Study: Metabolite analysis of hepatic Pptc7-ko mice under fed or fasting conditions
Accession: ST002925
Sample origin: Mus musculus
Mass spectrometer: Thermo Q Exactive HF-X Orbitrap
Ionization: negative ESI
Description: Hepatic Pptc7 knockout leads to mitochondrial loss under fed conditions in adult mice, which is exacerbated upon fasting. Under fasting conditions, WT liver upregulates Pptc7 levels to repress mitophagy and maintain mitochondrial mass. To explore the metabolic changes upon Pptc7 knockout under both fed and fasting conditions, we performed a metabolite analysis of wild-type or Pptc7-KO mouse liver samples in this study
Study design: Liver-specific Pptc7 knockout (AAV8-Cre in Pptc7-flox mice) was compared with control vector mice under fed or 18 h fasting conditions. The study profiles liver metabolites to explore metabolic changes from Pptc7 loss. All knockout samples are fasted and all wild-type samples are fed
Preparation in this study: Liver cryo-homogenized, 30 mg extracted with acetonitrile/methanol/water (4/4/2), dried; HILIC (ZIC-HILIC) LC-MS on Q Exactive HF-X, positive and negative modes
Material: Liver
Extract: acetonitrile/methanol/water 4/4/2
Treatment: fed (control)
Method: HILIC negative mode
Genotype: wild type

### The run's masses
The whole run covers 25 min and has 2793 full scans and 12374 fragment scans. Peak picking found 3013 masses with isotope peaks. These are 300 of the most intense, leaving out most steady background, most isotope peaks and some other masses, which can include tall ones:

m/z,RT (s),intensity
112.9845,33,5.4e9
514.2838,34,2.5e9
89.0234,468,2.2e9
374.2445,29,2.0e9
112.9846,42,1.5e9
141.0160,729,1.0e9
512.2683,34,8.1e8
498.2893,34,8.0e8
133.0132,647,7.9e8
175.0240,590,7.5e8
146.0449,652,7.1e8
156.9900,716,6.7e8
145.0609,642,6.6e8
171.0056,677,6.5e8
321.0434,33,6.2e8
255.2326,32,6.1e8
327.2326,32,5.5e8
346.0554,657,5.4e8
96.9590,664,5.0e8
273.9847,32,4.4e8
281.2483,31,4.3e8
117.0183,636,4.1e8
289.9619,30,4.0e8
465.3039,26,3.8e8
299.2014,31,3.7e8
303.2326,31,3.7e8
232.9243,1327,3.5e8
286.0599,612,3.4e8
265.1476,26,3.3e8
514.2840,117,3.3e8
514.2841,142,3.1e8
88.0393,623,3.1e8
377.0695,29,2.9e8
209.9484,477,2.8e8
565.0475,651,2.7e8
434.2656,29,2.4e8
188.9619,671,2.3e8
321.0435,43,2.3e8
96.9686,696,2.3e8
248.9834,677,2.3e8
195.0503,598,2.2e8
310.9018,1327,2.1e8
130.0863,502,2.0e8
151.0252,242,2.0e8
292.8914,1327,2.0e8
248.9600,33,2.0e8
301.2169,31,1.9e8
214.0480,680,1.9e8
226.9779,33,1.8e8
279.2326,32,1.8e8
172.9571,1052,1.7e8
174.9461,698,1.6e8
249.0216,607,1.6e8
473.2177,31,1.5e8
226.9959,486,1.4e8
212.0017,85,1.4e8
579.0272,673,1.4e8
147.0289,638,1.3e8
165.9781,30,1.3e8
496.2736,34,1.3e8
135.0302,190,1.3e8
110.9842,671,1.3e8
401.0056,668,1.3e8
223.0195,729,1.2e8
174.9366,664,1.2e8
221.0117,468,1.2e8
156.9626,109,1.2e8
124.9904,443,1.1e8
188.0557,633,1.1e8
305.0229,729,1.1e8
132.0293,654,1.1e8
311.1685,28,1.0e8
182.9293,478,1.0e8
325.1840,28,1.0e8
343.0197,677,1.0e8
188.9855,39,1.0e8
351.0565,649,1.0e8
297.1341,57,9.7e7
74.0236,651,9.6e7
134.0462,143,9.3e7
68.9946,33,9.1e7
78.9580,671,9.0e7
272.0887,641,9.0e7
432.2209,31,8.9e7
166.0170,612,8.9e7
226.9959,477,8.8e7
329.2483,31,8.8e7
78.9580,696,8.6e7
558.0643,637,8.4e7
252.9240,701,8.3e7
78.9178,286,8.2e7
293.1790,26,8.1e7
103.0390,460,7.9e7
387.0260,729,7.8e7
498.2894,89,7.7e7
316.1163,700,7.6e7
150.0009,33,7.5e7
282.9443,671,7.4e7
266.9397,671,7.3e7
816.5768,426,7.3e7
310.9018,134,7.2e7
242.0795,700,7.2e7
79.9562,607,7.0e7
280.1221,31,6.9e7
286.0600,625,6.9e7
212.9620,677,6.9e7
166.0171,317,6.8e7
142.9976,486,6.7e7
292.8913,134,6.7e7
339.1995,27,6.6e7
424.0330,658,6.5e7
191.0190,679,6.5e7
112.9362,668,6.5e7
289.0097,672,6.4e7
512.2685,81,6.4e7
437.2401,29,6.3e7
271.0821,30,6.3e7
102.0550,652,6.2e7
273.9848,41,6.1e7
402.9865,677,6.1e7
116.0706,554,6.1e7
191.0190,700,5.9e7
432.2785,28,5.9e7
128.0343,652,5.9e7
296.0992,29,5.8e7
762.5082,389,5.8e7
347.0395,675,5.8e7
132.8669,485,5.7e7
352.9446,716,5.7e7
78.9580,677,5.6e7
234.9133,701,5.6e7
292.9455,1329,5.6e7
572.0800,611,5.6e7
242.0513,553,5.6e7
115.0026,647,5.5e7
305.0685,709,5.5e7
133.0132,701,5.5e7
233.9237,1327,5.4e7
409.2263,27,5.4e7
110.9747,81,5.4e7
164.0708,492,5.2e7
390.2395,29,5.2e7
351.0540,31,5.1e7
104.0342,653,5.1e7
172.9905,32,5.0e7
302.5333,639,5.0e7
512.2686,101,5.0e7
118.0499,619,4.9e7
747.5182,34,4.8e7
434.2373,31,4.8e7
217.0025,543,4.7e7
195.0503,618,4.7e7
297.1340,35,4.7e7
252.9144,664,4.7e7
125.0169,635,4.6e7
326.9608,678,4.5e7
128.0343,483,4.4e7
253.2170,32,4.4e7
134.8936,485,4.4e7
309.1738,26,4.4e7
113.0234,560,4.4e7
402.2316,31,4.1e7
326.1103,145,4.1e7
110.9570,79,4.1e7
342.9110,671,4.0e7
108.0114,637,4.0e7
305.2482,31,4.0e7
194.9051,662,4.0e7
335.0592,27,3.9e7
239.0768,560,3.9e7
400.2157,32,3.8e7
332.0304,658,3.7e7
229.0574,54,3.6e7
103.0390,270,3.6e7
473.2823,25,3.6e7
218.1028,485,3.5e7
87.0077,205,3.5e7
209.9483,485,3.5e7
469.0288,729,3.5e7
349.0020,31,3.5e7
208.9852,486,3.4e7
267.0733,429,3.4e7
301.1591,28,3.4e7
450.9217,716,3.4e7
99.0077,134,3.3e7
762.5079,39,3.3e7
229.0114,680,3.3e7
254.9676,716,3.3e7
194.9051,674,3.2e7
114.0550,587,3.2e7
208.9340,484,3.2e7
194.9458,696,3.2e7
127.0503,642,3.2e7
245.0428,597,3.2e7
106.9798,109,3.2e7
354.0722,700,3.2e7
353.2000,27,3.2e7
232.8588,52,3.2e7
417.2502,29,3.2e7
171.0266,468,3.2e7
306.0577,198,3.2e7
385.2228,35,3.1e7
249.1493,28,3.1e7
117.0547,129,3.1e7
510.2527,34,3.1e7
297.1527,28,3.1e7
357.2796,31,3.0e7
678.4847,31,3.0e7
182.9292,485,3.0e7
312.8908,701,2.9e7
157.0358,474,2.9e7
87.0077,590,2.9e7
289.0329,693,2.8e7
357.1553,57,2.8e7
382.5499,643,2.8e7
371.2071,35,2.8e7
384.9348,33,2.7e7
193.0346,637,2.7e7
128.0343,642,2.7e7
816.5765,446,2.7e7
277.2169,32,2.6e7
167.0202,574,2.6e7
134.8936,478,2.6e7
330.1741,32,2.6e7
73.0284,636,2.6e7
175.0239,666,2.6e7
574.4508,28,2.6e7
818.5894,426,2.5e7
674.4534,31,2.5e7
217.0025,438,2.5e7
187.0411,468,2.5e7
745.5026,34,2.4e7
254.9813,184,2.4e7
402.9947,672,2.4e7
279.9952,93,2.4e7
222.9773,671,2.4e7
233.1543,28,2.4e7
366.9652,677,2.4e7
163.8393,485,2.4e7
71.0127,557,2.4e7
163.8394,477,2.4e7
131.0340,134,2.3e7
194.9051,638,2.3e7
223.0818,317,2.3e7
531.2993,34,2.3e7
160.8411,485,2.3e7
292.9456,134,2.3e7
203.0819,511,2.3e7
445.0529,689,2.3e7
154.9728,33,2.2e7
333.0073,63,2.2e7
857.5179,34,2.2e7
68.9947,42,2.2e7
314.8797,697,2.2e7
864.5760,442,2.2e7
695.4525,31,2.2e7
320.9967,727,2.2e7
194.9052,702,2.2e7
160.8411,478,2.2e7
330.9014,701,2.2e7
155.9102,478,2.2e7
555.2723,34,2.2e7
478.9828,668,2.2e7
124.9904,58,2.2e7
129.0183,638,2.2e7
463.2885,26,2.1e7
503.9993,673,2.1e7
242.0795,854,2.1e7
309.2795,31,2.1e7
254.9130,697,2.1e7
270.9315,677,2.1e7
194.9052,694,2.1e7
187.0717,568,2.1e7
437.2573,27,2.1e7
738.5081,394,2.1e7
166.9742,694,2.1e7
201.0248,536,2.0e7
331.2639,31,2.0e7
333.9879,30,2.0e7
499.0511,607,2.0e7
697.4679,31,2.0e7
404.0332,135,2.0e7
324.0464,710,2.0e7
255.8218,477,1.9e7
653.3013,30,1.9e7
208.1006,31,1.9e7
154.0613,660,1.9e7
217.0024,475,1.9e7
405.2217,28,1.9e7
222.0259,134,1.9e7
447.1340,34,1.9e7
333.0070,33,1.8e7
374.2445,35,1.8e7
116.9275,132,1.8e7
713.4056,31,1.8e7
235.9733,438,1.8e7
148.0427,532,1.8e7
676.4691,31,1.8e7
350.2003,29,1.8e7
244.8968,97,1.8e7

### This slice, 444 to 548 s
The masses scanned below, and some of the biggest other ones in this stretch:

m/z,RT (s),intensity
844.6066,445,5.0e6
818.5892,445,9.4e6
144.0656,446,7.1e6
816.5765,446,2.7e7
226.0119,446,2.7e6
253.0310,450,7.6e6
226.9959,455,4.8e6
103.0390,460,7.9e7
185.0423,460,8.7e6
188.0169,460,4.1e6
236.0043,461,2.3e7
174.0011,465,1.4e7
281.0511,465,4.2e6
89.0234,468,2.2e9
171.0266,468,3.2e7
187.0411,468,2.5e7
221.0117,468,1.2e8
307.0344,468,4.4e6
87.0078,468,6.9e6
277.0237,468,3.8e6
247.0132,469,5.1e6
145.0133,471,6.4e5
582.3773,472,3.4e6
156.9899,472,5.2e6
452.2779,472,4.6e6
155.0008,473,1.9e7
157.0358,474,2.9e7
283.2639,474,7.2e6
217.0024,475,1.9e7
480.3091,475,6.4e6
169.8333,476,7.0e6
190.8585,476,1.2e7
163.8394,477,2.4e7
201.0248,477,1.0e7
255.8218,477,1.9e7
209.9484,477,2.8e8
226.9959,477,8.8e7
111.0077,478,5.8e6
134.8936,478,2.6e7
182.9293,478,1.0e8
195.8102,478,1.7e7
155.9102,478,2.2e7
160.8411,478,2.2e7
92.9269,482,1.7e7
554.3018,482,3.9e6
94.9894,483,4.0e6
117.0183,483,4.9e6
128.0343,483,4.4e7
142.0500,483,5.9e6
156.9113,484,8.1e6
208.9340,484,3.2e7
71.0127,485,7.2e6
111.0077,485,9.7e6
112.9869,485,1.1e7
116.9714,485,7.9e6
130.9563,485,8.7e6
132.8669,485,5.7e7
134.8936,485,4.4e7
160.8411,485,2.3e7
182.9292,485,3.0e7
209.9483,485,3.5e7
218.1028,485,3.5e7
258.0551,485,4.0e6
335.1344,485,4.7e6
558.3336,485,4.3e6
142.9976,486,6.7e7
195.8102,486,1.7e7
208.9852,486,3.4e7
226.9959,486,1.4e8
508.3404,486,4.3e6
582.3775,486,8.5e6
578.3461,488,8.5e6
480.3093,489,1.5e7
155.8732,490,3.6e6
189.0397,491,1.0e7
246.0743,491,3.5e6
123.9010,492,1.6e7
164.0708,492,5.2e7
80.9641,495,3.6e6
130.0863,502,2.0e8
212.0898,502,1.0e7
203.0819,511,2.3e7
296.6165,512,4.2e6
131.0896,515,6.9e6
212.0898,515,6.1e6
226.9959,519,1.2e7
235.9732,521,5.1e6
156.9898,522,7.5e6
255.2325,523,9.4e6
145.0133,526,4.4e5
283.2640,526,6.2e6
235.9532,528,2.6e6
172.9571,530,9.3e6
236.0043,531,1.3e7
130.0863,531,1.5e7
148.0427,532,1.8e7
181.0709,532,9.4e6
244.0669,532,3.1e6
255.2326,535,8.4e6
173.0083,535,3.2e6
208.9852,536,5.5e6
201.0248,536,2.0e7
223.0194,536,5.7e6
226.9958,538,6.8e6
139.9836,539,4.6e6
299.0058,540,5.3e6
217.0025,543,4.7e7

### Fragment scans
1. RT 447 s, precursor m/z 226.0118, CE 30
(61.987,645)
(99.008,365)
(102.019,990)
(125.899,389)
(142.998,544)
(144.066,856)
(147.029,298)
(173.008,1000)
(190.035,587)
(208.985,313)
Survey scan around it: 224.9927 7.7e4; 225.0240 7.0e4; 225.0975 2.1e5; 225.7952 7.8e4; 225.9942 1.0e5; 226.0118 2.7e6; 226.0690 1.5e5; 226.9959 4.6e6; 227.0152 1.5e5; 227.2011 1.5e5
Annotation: Tentative composition C6H9ClNO6-. This ion alone may not settle the call.
Fragment ions:
99.008 C4H3O3-
102.019 C3H4NO3-
142.998 C5H3O5-
147.029 C5H7O5-
190.035 C6H8NO6-
208.985 C6H6ClO6-

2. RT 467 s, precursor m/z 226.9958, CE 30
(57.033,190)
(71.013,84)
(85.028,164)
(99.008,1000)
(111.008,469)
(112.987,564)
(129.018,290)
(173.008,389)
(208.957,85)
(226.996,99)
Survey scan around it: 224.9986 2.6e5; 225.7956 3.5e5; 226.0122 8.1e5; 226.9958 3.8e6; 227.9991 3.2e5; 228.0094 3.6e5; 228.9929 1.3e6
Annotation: C6H8ClO7-; most likely C6H9ClO7 as [M-H]-. No structure assigned.
Fragment ions:
57.033 C3H5O-
71.013 C3H3O2-
85.028 C4H5O2-
99.008 C4H3O3-
111.008 C5H3O3-
112.987 C4HO4-
129.018 C5H5O4-
173.008 C6H5O6-
226.996 precursor
Candidates, with the chance of each:
O=C1OC(C(O)CO)C2(O)OC12O as [M+Cl]-, p=0.08
5-[(1S)-1,2-dihydroxyethyl]-4-hydroperoxyoxolane-2,3-dione, O=C1OC(C(O)CO)C(OO)C1=O as [M+Cl]-, p=0.07
5-[(1S)-1,2-dihydroxyethyl]-3,3-dihydroxyoxolane-2,4-dione, O=C1OC(C(O)CO)C(=O)C1(O)O as [M+Cl]-, p=0.06
O=C(O)C(O)C(O)C(Cl)C(O)C(=O)O as [M-H]- (in silico), p=0.04
something else, p=0.75

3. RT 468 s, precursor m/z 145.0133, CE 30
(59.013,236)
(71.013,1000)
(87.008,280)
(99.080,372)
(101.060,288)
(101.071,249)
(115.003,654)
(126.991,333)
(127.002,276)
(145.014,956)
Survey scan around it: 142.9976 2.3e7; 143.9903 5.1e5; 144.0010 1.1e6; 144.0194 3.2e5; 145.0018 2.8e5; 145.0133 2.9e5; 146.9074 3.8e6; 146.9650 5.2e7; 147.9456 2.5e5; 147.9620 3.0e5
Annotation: Tentative composition C5H5O5-. This scan alone may not settle the call.
Fragment ions:
59.013 C2H3O2-
71.013 C3H3O2-
87.008 C3H3O3-
115.003 C4H3O4-
127.002 C5H3O4-
145.014 precursor

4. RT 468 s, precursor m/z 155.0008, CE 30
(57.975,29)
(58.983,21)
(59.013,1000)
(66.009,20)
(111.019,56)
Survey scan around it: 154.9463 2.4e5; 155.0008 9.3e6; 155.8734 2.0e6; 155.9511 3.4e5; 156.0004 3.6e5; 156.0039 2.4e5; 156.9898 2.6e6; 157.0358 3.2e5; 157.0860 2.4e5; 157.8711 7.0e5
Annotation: Candidate ion formulas, none certain: C3H7O5S-, score 0.17.

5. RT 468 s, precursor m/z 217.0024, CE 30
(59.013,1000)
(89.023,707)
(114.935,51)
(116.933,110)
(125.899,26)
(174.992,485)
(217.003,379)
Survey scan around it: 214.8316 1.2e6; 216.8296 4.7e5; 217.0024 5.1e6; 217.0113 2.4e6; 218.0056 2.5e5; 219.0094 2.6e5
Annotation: C4H9O8S-; most likely C3H8O6S as [M+HCOO]-. No structure assigned. This ion alone may not settle the call.
Fragment ions:
59.013 C2H3O2-
89.023 C3H5O3-
174.992 C2H7O7S-
217.003 precursor

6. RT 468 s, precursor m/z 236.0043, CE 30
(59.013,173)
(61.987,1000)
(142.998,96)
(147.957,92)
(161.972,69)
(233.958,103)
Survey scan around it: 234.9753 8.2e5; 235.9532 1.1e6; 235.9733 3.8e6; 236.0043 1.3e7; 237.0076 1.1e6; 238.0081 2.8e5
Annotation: Candidate ion formulas, none certain: C6H6NO9-, score 0.81; C7H10NO4S2-, score 0.19. If C6H6NO9-: fragments: 142.998 C5H3O5-, 59.013 C2H3O2-.

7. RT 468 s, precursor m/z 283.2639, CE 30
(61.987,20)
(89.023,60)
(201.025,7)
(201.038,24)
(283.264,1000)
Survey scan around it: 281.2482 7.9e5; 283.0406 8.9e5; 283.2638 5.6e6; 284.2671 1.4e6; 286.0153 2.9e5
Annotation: Tentative composition C18H35O2-.

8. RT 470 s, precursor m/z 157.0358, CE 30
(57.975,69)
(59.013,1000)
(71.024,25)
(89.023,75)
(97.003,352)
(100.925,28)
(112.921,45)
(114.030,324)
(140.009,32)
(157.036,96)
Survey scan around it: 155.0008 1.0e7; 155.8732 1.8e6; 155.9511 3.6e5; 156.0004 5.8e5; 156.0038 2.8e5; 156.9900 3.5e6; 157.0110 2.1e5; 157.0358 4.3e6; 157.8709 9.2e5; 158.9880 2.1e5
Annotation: Likely Allantoin, NC(=O)NC1N=C(O)N=C1O (C4H6N4O3, [M-H]-).
Fragment ions:
59.013 C2H3O2-
97.003 C3HN2O2-
114.030 C3H4N3O2-
157.036 precursor
Candidates for C4H6N4O3 [M-H]-, with the chance of each:
Allantoin, NC(=O)NC1N=C(O)N=C1O, p=0.80
(5-hydroxy-2-oxo-1H-imidazol-3-yl)urea, NC(=O)Nn1cc(O)[nH]c1=O, p=0.03
something else, p=0.17

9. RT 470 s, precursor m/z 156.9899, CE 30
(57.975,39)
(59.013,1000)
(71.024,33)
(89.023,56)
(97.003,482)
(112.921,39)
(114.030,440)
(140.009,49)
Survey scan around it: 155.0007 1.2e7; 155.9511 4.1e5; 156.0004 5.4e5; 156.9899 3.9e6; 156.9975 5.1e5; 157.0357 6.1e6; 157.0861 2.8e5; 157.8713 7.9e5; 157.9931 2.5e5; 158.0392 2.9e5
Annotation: Mass differences fit H3PO4 to 59.013. The spectrum may be mixed.

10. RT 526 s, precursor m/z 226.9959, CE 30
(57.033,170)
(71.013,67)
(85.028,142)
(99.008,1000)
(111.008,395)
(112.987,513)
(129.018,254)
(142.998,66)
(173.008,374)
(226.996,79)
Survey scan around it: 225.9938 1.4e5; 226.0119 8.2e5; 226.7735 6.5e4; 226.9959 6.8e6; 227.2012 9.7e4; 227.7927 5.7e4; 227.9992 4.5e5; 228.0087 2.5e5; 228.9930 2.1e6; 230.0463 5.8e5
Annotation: C6H8ClO7-; most likely C6H9ClO7 as [M-H]-. No structure assigned.
Fragment ions:
57.033 C3H5O-
71.013 C3H3O2-
85.028 C4H5O2-
99.008 C4H3O3-
111.008 C5H3O3-
112.987 C4HO4-
129.018 C5H5O4-
142.998 C5H3O5-
173.008 C6H5O6-
226.996 precursor
Candidates, with the chance of each:
O=C1OC(C(O)CO)C2(O)OC12O as [M+Cl]-, p=0.08
5-[(1S)-1,2-dihydroxyethyl]-4-hydroperoxyoxolane-2,3-dione, O=C1OC(C(O)CO)C(OO)C1=O as [M+Cl]-, p=0.07
5-[(1S)-1,2-dihydroxyethyl]-3,3-dihydroxyoxolane-2,4-dione, O=C1OC(C(O)CO)C(=O)C1(O)O as [M+Cl]-, p=0.06
O=C(O)C(O)C(O)C(Cl)C(O)C(=O)O as [M-H]- (in silico), p=0.04
something else, p=0.75

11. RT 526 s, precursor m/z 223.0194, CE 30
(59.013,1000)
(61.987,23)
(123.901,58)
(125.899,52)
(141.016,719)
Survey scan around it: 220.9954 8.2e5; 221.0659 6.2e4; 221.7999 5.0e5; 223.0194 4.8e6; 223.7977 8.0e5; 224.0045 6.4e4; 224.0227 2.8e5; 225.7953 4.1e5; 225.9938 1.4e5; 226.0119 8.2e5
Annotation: Probably not a sample metabolite as such: salt cluster ion, C6H9O6Na2-.

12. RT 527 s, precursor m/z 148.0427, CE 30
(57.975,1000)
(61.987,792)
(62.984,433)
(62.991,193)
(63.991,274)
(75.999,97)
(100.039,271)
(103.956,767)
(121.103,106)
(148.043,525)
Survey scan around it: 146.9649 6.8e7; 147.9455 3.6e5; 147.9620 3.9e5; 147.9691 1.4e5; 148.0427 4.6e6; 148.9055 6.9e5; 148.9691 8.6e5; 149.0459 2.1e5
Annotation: Mass differences fit CH4S to 100.039.

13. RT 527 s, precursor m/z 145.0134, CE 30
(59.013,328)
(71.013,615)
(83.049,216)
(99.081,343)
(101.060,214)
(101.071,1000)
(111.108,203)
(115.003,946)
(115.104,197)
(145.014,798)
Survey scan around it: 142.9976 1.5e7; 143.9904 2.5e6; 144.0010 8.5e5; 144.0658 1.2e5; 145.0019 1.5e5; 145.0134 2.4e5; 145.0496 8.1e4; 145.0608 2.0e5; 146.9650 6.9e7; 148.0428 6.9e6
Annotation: The ion is C5H5O5-. The spectrum may be mixed.

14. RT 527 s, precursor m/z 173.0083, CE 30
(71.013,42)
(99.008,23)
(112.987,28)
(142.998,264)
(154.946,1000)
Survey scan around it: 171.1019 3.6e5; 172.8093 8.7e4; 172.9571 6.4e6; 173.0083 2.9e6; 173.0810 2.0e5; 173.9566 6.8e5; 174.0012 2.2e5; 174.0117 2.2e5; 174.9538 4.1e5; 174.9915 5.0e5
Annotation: Tentative composition C6H5O6-. This ion alone may not settle the call. Much of the strong signal is not assigned to this ion. The spectrum may be mixed.

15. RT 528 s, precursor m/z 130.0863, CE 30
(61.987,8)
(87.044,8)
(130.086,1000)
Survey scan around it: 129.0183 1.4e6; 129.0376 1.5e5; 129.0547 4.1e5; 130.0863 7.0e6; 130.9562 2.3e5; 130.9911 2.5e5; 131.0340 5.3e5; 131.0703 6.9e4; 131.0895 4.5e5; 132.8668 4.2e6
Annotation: Tentative composition C6H12NO2-. This scan alone may not settle the call.
Fragment ions:
87.044 C4H7O2-
130.086 precursor

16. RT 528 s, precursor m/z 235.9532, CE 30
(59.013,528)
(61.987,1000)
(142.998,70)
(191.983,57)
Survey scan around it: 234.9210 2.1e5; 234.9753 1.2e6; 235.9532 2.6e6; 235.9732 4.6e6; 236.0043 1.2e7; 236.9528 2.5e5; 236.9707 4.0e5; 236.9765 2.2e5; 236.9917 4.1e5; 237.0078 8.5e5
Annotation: Reads as inorganic or metal-containing ion. The spectrum may be mixed.

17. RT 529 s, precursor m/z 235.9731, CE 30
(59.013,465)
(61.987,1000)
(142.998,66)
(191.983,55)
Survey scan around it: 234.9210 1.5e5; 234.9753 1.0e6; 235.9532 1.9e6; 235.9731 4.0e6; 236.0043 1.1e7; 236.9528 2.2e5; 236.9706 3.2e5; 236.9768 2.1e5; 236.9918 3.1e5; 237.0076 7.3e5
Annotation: Probably not a sample metabolite as such: salt cluster ion, C4H8NO6PK-. The spectrum may be mixed.

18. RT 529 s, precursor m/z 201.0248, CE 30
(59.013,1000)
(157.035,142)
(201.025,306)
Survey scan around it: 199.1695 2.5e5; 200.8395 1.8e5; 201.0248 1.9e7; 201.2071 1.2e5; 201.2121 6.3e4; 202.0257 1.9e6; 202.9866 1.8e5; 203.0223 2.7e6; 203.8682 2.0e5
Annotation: Mass differences fit CO2 to 157.035.

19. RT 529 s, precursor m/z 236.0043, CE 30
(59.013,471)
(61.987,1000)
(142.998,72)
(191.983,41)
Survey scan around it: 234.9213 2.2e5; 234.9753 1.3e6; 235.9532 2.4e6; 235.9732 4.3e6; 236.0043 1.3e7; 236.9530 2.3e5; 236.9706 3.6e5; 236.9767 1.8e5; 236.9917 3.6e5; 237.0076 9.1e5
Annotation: Candidate ion formulas, none certain: C6H6NO9-, score 0.73; C7H10NO4S2-, score 0.27. If C6H6NO9-: assigned product ions: 142.998 C5H3O5-, 59.013 C2H3O2-.

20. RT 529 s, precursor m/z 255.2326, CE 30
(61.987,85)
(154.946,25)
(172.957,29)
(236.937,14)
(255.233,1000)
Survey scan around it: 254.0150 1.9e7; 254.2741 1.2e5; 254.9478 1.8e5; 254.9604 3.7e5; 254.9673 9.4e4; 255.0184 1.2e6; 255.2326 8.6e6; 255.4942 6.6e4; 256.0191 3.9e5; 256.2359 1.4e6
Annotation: Tentative composition C16H31O2-.

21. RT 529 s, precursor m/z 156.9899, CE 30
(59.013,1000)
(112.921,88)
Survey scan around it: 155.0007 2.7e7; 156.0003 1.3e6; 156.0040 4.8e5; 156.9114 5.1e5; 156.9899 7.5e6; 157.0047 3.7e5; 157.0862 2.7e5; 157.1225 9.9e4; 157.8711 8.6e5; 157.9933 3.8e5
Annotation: Mass differences fit H3PO4 to 59.013.

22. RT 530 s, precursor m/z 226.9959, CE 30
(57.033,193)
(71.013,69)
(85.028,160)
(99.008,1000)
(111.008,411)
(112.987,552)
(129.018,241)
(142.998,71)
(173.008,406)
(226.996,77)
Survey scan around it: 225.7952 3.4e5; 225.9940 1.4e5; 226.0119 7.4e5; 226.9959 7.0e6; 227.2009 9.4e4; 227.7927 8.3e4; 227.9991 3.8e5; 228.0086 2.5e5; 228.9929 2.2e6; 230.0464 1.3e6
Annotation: C6H8ClO7-; most likely C6H9ClO7 as [M-H]-. No structure assigned.
Fragment ions:
57.033 C3H5O-
71.013 C3H3O2-
85.028 C4H5O2-
99.008 C4H3O3-
111.008 C5H3O3-
112.987 C4HO4-
129.018 C5H5O4-
142.998 C5H3O5-
173.008 C6H5O6-
226.996 precursor
Candidates, with the chance of each:
O=C1OC(C(O)CO)C2(O)OC12O as [M+Cl]-, p=0.08
5-[(1S)-1,2-dihydroxyethyl]-4-hydroperoxyoxolane-2,3-dione, O=C1OC(C(O)CO)C(OO)C1=O as [M+Cl]-, p=0.07
5-[(1S)-1,2-dihydroxyethyl]-3,3-dihydroxyoxolane-2,4-dione, O=C1OC(C(O)CO)C(=O)C1(O)O as [M+Cl]-, p=0.06
O=C(O)C(O)C(O)C(Cl)C(O)C(=O)O as [M-H]- (in silico), p=0.04
something else, p=0.75

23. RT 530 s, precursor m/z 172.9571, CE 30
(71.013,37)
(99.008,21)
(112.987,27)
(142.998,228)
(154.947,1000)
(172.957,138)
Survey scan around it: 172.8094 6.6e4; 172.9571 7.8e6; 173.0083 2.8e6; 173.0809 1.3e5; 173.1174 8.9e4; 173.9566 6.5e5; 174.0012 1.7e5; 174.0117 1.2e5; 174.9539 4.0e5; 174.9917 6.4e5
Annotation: Reads as inorganic or metal-containing ion.

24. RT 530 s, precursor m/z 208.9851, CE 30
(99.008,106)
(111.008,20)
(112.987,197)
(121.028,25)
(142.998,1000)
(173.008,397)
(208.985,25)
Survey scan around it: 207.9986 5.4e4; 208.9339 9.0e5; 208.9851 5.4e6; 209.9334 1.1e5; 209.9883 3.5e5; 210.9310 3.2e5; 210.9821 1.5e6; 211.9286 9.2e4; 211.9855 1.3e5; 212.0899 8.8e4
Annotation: Likely Dehydroascorbic acid, O=C1OC(C(O)CO)C(=O)C1=O (C6H6O6, [M+Cl]-).
Fragment ions:
99.008 C4H3O3-
112.987 C4HO4- (piece *C1OC(=O)C(=O)C1=O)
142.998 C5H3O5- (piece *C(O)C1OC(=O)C(=O)C1=O)
173.008 C6H5O6-
208.985 precursor
Candidates for C6H6O6 [M+Cl]-, with the chance of each:
Dehydroascorbic acid, O=C1OC(C(O)CO)C(=O)C1=O, p=0.80
something else, p=0.20

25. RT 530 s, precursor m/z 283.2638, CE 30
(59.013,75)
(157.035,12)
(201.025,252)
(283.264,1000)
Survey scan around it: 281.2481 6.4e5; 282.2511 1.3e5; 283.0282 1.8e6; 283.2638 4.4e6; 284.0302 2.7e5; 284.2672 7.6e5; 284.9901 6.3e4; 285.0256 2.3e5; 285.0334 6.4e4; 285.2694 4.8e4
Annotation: Tentative composition C18H35O2-.

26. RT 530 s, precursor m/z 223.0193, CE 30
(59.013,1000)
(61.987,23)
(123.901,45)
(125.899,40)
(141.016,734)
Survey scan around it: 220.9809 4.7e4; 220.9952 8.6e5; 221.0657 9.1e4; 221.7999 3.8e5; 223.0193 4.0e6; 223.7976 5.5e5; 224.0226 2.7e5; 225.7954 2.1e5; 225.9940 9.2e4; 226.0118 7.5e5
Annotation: Probably not a sample metabolite as such: salt cluster ion, C6H9O6Na2-.

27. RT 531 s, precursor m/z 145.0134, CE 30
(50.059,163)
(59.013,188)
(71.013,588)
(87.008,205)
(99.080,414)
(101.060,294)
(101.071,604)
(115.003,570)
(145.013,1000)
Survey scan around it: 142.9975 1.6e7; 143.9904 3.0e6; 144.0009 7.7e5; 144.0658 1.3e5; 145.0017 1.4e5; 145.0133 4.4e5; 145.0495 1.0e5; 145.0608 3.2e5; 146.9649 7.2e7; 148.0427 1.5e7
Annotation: Tentative composition C5H5O5-. The spectrum may be mixed.
Fragment ions:
59.013 C2H3O2-
71.013 C3H3O2-
87.008 C3H3O3-
115.003 C4H3O4-
145.013 precursor

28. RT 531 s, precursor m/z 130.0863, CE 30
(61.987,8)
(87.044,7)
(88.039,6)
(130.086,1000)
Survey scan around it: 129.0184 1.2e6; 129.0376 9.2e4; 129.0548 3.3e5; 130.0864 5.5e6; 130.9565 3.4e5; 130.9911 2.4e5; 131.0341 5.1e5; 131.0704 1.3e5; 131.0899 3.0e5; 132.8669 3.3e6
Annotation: Tentative composition C6H12NO2-.
Fragment ions:
87.044 C4H7O2-
88.039 C3H6NO2-
130.086 precursor

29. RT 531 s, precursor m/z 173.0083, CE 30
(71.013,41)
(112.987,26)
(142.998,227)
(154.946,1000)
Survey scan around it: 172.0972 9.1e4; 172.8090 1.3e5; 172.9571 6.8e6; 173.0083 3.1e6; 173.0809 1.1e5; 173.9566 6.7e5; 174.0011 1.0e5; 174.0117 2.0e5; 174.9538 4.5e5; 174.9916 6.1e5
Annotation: The ion is C6H5O6-. This scan alone may not settle the call. Much of the strong signal is not assigned to this ion. The spectrum may be mixed.

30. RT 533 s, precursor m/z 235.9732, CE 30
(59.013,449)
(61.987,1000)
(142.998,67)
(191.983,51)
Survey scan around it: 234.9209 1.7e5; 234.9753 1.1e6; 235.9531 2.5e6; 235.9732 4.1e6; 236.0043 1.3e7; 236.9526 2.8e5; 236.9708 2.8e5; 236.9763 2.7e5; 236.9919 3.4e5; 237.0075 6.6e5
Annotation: Probably not a sample metabolite as such: salt cluster ion, C4H8NO6PK-. The spectrum may be mixed.

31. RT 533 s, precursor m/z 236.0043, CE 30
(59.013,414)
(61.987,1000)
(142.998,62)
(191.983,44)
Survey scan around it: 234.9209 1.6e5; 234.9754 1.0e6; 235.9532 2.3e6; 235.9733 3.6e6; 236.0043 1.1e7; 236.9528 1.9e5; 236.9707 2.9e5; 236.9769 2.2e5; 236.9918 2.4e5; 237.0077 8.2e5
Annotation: Candidate ion formulas, none certain: C6H6NO9-, score 0.72; C7H10NO4S2-, score 0.27. If C6H6NO9-: assigned product ions: 142.998 C5H3O5-, 59.013 C2H3O2-.

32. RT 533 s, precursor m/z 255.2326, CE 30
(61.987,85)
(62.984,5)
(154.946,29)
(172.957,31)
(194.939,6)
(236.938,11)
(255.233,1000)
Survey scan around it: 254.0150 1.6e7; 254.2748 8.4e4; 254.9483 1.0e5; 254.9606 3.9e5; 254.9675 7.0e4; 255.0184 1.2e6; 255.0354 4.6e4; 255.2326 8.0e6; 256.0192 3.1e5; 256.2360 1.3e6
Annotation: The ion is C16H31O2-. This scan alone may not settle the call.

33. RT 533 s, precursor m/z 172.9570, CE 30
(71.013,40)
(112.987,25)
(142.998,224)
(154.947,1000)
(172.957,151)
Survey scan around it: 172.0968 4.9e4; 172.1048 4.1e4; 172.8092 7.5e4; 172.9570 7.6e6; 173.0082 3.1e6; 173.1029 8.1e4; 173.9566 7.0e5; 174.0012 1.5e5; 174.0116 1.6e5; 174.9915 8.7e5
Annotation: Reads as inorganic or metal-containing ion.

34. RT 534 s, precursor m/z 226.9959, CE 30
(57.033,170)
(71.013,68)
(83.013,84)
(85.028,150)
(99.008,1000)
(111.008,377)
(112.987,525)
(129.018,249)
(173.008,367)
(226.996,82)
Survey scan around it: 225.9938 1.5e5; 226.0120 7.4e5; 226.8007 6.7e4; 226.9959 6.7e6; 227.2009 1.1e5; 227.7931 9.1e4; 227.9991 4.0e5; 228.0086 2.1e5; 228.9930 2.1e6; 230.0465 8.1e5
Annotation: C6H8ClO7-; most likely C6H9ClO7 as [M-H]-. No structure assigned.
Fragment ions:
57.033 C3H5O-
71.013 C3H3O2-
83.013 C4H3O2-
85.028 C4H5O2-
99.008 C4H3O3-
111.008 C5H3O3-
112.987 C4HO4-
129.018 C5H5O4-
173.008 C6H5O6-
226.996 precursor
Candidates, with the chance of each:
O=C1OC(C(O)CO)C2(O)OC12O as [M+Cl]-, p=0.08
5-[(1S)-1,2-dihydroxyethyl]-4-hydroperoxyoxolane-2,3-dione, O=C1OC(C(O)CO)C(OO)C1=O as [M+Cl]-, p=0.07
5-[(1S)-1,2-dihydroxyethyl]-3,3-dihydroxyoxolane-2,4-dione, O=C1OC(C(O)CO)C(=O)C1(O)O as [M+Cl]-, p=0.06
O=C(O)C(O)C(O)C(Cl)C(O)C(=O)O as [M-H]- (in silico), p=0.04
something else, p=0.75

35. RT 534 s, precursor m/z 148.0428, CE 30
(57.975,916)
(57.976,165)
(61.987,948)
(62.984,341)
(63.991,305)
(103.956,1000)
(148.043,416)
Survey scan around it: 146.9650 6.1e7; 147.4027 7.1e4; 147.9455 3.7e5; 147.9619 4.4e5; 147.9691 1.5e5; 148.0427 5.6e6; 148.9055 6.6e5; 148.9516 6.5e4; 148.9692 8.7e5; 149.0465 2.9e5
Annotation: Tentative composition C5H10NO2S-. This spectrum alone may not be enough to confirm it. Much of the strong signal is not assigned to this ion.

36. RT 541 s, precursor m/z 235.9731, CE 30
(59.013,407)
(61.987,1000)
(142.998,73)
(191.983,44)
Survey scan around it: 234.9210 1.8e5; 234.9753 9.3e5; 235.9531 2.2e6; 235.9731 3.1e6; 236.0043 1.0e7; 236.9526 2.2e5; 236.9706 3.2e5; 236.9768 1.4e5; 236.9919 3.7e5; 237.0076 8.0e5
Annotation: Probably not a sample metabolite as such: salt cluster ion, C4H8NO6PK-. The spectrum may be mixed.

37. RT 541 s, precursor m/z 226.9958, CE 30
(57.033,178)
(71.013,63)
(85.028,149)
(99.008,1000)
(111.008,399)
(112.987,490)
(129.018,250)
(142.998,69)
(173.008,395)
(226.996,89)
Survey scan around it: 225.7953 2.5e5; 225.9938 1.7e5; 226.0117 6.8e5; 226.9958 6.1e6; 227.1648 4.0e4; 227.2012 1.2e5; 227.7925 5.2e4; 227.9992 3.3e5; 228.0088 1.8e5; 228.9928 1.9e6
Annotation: C6H8ClO7-; most likely C6H9ClO7 as [M-H]-. No structure assigned.
Fragment ions:
57.033 C3H5O-
71.013 C3H3O2-
85.028 C4H5O2-
99.008 C4H3O3-
111.008 C5H3O3-
112.987 C4HO4-
129.018 C5H5O4-
142.998 C5H3O5-
173.008 C6H5O6-
226.996 precursor
Candidates, with the chance of each:
O=C1OC(C(O)CO)C2(O)OC12O as [M+Cl]-, p=0.08
5-[(1S)-1,2-dihydroxyethyl]-4-hydroperoxyoxolane-2,3-dione, O=C1OC(C(O)CO)C(OO)C1=O as [M+Cl]-, p=0.07
5-[(1S)-1,2-dihydroxyethyl]-3,3-dihydroxyoxolane-2,4-dione, O=C1OC(C(O)CO)C(=O)C1(O)O as [M+Cl]-, p=0.06
O=C(O)C(O)C(O)C(Cl)C(O)C(=O)O as [M-H]- (in silico), p=0.04
something else, p=0.75

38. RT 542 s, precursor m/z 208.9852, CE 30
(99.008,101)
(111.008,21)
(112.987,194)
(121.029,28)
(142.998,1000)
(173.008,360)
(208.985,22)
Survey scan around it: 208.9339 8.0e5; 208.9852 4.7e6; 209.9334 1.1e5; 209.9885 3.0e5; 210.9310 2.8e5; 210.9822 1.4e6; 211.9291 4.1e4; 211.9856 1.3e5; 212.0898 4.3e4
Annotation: Likely Dehydroascorbic acid, O=C1OC(C(O)CO)C(=O)C1=O (C6H6O6, [M+Cl]-).
Fragment ions:
99.008 C4H3O3-
112.987 C4HO4- (piece *C1OC(=O)C(=O)C1=O)
142.998 C5H3O5- (piece *C(O)C1OC(=O)C(=O)C1=O)
173.008 C6H5O6-
208.985 precursor
Candidates for C6H6O6 [M+Cl]-, with the chance of each:
Dehydroascorbic acid, O=C1OC(C(O)CO)C(=O)C1=O, p=0.80
something else, p=0.20

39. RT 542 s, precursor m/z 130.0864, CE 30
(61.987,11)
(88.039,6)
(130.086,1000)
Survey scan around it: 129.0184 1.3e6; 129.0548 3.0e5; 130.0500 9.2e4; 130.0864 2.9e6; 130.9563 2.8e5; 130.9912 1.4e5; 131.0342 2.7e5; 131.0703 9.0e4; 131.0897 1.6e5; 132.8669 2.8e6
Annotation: The ion is C6H12NO2-. This scan alone may not settle the call.

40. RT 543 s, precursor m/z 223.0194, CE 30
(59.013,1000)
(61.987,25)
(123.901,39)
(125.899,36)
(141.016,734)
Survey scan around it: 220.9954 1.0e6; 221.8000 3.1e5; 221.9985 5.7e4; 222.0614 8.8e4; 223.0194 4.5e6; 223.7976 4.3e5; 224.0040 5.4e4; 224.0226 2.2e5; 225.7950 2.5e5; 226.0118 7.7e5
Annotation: Probably not a sample metabolite as such: salt cluster ion, C6H9O6Na2-.

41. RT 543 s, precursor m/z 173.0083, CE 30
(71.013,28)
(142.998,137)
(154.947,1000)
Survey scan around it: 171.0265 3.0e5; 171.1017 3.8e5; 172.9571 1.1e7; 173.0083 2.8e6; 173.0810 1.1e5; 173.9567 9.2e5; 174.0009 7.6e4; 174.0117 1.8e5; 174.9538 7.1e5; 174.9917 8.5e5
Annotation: The ion is C6H5O6-. This scan alone may not settle the call. Much of the strong signal is not assigned to this ion. The spectrum may be mixed.

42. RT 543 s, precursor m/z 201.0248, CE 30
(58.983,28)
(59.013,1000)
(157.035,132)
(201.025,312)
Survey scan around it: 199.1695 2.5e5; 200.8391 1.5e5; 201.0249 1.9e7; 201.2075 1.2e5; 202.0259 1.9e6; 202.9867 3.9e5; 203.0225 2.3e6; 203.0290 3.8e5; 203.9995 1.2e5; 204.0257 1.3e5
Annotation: Mass differences fit CO2 to 157.035.

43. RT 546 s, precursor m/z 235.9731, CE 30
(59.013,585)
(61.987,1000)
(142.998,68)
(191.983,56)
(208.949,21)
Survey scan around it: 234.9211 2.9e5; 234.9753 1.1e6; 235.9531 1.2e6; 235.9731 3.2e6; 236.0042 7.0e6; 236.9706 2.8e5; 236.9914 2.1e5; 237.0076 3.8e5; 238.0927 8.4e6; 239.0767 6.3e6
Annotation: Probably not a sample metabolite as such: salt cluster ion, C4H8NO6PK-. The spectrum may be mixed.

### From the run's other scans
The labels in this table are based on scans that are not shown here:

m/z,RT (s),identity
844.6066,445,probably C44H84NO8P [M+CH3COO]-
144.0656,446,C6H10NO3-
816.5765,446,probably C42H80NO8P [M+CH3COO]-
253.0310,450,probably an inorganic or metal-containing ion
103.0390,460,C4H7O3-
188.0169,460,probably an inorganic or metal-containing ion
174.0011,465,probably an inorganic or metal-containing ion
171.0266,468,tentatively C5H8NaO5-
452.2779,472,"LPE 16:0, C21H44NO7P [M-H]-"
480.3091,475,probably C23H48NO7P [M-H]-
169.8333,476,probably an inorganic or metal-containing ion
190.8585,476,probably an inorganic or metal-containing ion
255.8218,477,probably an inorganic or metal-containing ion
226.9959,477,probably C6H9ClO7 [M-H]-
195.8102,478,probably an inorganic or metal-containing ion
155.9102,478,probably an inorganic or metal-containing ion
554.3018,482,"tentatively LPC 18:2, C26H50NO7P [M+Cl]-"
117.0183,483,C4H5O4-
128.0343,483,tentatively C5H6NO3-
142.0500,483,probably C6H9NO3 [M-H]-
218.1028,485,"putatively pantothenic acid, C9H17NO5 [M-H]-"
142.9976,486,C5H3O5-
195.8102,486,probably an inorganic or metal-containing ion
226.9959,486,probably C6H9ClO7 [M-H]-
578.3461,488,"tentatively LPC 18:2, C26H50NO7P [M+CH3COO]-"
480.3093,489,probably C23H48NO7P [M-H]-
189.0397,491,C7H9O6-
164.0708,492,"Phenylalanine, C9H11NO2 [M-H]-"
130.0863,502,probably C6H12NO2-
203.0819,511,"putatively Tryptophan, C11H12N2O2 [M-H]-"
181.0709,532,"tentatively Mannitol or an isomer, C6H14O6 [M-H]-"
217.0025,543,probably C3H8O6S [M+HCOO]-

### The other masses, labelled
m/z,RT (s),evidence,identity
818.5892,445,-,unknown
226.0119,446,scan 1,tentatively C6H9ClNO6-
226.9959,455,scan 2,probably C6H9ClO7 [M-H]-
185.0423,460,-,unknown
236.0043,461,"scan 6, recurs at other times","unknown (perhaps background, or a peak's tail)"
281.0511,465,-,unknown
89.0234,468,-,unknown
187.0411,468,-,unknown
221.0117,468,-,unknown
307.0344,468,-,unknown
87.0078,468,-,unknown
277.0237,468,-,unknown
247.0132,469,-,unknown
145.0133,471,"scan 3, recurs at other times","tentatively C5H5O5- (perhaps background, or a peak's tail)"
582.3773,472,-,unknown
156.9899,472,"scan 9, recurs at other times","unknown (perhaps background, or a peak's tail)"
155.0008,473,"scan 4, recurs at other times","unknown (perhaps background, or a peak's tail)"
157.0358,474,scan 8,"likely Allantoin, C4H6N4O3 [M-H]-"
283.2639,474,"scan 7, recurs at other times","tentatively C18H35O2- (perhaps background, or a peak's tail)"
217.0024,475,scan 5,probably C3H8O6S [M+HCOO]-
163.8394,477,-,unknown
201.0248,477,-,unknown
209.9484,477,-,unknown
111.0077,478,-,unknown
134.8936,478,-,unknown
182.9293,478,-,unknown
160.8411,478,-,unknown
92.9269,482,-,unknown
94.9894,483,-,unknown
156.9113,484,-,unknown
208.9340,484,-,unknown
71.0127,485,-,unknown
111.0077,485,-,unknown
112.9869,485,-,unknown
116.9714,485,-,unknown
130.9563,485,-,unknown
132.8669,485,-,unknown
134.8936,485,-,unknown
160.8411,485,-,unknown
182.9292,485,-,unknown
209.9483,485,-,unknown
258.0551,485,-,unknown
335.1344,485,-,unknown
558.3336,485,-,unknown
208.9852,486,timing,probably [M-H-H2O]- of the molecule that gives 226.9959 (C6H9ClO7)
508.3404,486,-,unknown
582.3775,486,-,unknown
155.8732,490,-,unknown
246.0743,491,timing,probably [M-H+CH3COONa]- of the molecule that gives 164.0708 (Phenylalanine)
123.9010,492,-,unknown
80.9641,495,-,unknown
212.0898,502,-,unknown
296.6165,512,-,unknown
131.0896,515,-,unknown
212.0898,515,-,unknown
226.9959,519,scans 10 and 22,probably C6H9ClO7 [M-H]-
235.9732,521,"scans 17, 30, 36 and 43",probably a salt cluster ion
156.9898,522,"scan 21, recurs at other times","unknown (perhaps background, or a peak's tail)"
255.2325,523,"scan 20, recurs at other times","tentatively C16H31O2- (perhaps background, or a peak's tail)"
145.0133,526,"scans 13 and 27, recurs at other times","probably C5H5O5- (the spectrum may be mixed) (perhaps background, or a peak's tail)"
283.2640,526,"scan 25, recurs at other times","tentatively C18H35O2- (perhaps background, or a peak's tail)"
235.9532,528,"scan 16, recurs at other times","probably an inorganic or metal-containing ion (perhaps background, or a peak's tail)"
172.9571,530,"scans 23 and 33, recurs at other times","probably an inorganic or metal-containing ion (perhaps background, or a peak's tail)"
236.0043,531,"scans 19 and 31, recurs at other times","unknown (perhaps background, or a peak's tail)"
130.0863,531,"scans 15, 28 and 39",tentatively C6H12NO2-
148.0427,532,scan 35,tentatively C5H10NO2S- (the spectrum may be mixed)
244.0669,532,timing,probably [M+NO3]- of the molecule that gives 181.0709 (tentatively Mannitol or an isomer)
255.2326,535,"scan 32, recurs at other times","probably C16H31O2- (perhaps background, or a peak's tail)"
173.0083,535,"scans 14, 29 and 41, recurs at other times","tentatively C6H5O6- (the spectrum may be mixed) (perhaps background, or a peak's tail)"
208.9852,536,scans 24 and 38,"likely Dehydroascorbic acid, C6H6O6 [M+Cl]-"
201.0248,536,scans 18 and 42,unknown
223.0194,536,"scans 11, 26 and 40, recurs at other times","probably a salt cluster ion (perhaps background, or a peak's tail)"
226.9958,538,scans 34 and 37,probably C6H9ClO7 [M-H]-
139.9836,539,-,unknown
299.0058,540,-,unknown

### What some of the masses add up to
- At 486 s, 2 masses probably come from one molecule, C6H9ClO7: 226.9959 [M-H]- and 208.9852 [M-H-H2O]-.
- At 492 s, 2 masses probably come from one molecule, Phenylalanine (C9H11NO2): 164.0708 [M-H]- and 246.0743 [M-H+CH3COONa]-.
- At 532 s, 2 masses probably come from one molecule, tentatively Mannitol or an isomer (C6H14O6): 181.0709 [M-H]- and 244.0669 [M+NO3]-.